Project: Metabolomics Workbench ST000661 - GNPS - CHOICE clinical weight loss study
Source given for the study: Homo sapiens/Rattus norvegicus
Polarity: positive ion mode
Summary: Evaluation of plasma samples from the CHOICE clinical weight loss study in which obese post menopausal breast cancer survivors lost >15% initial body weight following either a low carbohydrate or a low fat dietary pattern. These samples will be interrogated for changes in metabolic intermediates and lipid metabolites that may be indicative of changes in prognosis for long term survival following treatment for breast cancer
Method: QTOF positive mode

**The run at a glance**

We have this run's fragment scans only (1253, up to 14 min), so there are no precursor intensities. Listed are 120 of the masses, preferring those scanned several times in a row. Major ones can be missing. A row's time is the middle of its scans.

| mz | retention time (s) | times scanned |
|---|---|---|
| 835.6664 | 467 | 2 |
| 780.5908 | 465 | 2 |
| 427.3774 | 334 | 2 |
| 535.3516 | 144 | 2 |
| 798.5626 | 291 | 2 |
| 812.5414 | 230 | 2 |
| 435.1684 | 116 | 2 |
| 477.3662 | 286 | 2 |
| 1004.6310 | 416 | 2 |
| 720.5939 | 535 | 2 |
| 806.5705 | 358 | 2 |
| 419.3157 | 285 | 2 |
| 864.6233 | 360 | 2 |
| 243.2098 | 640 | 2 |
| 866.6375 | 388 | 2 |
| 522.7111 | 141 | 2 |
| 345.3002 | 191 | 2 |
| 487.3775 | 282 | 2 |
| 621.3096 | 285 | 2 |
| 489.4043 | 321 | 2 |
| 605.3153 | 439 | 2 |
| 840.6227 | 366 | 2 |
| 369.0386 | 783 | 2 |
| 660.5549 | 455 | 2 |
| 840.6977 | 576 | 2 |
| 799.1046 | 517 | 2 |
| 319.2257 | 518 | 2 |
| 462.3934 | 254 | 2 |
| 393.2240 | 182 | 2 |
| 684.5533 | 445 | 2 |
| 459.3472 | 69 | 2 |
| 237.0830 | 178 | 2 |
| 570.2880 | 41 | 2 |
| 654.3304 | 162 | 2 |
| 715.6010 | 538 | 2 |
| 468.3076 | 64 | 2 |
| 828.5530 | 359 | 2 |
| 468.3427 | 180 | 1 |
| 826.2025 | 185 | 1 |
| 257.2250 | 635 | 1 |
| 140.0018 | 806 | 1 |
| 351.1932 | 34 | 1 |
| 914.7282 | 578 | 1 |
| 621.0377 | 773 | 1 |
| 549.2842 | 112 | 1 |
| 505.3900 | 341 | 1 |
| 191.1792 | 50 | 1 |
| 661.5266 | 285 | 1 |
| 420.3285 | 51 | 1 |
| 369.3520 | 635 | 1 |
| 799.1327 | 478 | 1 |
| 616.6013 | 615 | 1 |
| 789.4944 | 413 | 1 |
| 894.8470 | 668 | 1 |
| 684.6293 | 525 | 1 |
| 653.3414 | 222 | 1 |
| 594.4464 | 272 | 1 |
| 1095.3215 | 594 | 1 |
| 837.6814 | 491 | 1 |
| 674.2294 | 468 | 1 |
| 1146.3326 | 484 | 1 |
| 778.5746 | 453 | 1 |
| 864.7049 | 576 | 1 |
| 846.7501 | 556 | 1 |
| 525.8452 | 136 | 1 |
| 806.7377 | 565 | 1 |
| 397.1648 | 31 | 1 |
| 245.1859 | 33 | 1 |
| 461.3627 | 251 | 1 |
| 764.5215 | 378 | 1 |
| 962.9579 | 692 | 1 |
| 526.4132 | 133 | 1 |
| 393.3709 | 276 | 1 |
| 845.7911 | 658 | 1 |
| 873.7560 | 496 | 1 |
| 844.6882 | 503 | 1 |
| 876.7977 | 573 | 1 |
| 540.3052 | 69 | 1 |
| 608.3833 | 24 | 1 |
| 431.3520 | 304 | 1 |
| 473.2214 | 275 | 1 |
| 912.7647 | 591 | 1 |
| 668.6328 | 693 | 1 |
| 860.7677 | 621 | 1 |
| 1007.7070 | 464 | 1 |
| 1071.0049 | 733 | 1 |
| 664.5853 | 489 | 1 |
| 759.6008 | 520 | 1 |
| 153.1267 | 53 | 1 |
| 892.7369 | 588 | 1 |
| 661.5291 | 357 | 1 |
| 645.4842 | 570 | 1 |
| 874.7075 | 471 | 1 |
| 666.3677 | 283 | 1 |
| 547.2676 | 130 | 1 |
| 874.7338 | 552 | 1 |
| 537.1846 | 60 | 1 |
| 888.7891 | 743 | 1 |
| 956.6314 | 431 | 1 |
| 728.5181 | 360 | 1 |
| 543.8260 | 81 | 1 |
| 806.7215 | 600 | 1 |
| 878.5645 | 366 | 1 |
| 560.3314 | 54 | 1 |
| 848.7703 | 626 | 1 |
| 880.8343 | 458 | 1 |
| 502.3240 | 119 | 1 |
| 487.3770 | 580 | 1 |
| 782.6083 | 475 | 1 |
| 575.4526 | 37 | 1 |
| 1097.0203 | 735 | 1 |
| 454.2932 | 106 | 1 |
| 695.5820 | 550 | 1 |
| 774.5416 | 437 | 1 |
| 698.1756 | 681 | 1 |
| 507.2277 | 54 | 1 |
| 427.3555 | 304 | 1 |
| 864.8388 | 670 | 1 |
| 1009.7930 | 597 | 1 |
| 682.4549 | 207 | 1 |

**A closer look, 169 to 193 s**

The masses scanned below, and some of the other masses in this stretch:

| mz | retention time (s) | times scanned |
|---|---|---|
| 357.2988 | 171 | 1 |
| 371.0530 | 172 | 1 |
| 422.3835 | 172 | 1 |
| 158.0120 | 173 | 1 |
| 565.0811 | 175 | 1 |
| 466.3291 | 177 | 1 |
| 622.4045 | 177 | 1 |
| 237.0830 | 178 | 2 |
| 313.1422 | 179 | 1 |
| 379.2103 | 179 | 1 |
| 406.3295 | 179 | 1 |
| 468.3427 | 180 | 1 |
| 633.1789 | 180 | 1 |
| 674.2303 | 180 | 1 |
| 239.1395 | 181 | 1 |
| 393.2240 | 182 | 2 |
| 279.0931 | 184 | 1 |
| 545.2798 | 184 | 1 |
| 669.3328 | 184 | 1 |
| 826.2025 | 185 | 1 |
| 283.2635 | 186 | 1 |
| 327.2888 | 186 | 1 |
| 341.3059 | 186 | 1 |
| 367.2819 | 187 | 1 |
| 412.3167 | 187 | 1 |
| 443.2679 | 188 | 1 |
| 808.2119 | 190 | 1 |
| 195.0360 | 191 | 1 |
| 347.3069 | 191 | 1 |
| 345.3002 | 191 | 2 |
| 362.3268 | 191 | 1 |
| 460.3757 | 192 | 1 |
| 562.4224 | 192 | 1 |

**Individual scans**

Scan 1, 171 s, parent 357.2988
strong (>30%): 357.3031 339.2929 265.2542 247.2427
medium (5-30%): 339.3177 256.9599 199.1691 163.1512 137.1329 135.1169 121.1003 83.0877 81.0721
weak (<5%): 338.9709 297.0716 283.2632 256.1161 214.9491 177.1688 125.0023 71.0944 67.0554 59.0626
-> Small ions: 137.1329 C10H17+, 135.1169 C10H15+.

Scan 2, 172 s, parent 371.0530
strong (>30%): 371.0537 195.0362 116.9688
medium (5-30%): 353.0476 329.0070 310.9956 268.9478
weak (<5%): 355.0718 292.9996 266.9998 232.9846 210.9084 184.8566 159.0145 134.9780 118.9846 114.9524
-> Likely metal adduct ion.

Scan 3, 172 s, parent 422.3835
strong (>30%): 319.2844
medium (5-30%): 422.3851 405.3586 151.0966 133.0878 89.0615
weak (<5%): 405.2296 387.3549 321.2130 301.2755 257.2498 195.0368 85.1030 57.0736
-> Best ion formula, uncertain: C23H52NO5+. This spectrum alone may not be enough to confirm it.
Chance of each structure for C23H48O5 [M+NH4]+:
2-[2-[2-(2-pentadecoxyethoxy)ethoxy]ethoxy]ethanol, CCCCCCCCCCCCCCCOCCOCCOCCOCCO (0.22)
other (0.78)
Peak assignments:
151.0966 = C6H15O4+
319.2844 = C18H39O4+ (C5H13NO lost)
405.3586 = C23H49O5+ (NH3 lost)
422.3851 = C23H52NO5+ precursor

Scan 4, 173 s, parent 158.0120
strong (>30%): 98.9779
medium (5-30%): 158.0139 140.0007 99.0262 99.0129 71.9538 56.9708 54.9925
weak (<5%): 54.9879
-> Likely inorganic or metal-containing ion.

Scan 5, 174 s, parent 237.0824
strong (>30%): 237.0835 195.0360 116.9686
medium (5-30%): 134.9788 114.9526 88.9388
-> Likely inorganic or metal-containing ion.

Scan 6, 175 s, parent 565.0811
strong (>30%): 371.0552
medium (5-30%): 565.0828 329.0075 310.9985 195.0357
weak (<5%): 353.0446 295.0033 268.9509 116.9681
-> Ranked ion formulas (unconfirmed): C27H22N2O8PS+ 0.08.

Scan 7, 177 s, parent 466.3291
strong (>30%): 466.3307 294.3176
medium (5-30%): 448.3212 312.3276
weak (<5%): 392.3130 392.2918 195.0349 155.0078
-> Ion formula C23H49NO6P+; adduct and structure open.

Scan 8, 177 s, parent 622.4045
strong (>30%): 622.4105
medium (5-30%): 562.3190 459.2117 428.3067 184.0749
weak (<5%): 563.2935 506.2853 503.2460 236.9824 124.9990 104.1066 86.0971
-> Likely formula C31H60NO9P ([M+H]+, ion C31H61NO9P+).
Peak assignments:
86.0971 = C5H12N+
104.1066 = C5H14NO+
184.0749 = C12H10NO+
506.2853 = C24H45NO8P+ (C7H16O lost)
622.4105 = C31H61NO9P+ precursor

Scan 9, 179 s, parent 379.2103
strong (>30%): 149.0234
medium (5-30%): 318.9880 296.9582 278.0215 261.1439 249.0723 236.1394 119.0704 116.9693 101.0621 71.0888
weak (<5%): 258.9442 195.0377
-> Best ion formula, uncertain: C21H31O6+.

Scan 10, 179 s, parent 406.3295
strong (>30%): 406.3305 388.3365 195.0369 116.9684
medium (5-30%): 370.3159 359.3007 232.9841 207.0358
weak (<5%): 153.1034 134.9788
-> Best ion formula, uncertain: C25H44NO3+. This scan alone may not settle the call.

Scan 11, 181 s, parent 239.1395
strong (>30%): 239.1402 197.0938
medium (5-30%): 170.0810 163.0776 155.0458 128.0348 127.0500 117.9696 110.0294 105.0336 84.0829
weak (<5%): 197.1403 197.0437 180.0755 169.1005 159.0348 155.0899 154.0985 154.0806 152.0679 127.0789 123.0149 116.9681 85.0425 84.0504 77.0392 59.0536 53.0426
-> Best ion formula, uncertain: C12H19N2O3+. This scan alone may not settle the call.

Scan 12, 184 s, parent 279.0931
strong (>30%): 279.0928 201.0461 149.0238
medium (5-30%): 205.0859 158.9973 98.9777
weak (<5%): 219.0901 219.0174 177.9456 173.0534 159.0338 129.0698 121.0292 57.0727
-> Ion formula C18H16OP+; adduct and structure open.

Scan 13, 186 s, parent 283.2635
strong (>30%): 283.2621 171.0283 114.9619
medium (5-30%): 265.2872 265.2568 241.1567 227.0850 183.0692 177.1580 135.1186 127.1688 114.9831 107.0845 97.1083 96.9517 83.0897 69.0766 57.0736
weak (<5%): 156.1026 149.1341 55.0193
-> Ion formula C18H35O2+; adduct and structure open. This scan alone may not settle the call. Some main peaks are unassigned, so the spectrum may be mixed.

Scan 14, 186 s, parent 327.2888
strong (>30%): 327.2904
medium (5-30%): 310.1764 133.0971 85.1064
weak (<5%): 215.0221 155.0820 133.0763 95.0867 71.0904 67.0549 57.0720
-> Best ion formula, uncertain: C20H39O3+. Another ion of the same compound would help confirm this.

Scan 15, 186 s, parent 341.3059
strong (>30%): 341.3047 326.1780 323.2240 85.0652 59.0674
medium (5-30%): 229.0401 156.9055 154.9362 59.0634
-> Best ion formula, uncertain: C21H41O3+. This scan alone may not settle the call.

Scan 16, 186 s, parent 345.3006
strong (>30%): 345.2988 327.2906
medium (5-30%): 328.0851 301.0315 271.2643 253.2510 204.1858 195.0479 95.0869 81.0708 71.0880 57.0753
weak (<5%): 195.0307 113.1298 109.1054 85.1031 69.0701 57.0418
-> Tentatively the lipid MG 17:0 (C20H40O4, [M+H]+). This scan alone may not settle the call.
Peak assignments:
81.0708 = C6H9+
271.2643 = C17H35O2+ (C3H6O2 lost)
327.2906 = C20H39O3+ (H2O lost)
345.2988 = C20H41O4+ precursor

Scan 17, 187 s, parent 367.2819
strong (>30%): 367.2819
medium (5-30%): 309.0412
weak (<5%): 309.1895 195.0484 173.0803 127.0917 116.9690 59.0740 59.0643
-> Appears at about the same time as scan 16, and the two masses fit one molecule, C20H40O4, as [M+H]+ there and [M+Na]+ here. The ion is then C20H40NaO4+.

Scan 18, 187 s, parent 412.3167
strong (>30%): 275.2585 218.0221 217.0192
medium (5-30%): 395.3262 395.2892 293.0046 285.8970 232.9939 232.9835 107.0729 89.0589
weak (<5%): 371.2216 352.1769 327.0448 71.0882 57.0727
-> Losses from the precursor: NH3 to 395.2892. Small ions: 89.0589 C4H9O2+.

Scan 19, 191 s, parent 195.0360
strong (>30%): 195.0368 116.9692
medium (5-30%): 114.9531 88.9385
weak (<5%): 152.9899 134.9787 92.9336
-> Likely inorganic or metal-containing ion.

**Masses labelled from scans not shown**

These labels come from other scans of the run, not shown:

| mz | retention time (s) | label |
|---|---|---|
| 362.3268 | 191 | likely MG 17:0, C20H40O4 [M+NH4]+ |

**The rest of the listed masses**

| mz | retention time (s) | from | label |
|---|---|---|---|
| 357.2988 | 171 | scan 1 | not assigned |
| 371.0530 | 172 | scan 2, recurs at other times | probably a metal adduct ion (perhaps background, or a peak's tail) |
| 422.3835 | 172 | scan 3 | tentatively C23H52NO5+ |
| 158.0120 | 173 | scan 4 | probably an inorganic or metal-containing ion |
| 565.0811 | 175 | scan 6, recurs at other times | not assigned (perhaps background, or a peak's tail) |
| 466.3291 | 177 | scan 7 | probably C23H49NO6P+ |
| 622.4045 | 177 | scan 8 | probably C31H60NO9P [M+H]+ |
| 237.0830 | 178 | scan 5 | probably an inorganic or metal-containing ion |
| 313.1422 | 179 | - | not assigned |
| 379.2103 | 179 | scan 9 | tentatively C21H31O6+ |
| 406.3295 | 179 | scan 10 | tentatively C25H44NO3+ |
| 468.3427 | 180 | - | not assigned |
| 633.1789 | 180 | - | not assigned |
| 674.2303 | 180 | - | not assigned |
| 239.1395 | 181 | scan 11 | tentatively C12H19N2O3+ |
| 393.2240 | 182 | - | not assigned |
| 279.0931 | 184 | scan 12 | probably C18H16OP+ |
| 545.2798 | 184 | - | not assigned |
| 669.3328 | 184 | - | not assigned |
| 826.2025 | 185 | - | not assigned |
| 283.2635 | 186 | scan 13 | probably C18H35O2+ (the spectrum may be mixed) |
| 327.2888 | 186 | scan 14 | tentatively C20H39O3+ |
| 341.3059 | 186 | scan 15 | tentatively C21H41O3+ |
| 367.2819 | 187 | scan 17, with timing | probably [M+Na]+ of the molecule that gives 362.3268 (likely MG 17:0) |
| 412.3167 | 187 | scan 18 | not assigned |
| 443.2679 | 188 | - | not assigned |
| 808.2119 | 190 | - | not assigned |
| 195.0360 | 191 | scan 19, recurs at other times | probably an inorganic or metal-containing ion (perhaps background, or a peak's tail) |
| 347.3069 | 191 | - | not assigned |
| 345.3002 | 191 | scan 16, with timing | probably [M+H]+ of the molecule that gives 362.3268 (likely MG 17:0) |
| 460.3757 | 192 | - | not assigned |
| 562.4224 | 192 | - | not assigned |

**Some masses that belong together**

- At 191 s, 3 masses probably come from one molecule, likely MG 17:0 (C20H40O4): 362.3268 [M+NH4]+, 345.3002 [M+H]+ and 367.2819 [M+Na]+.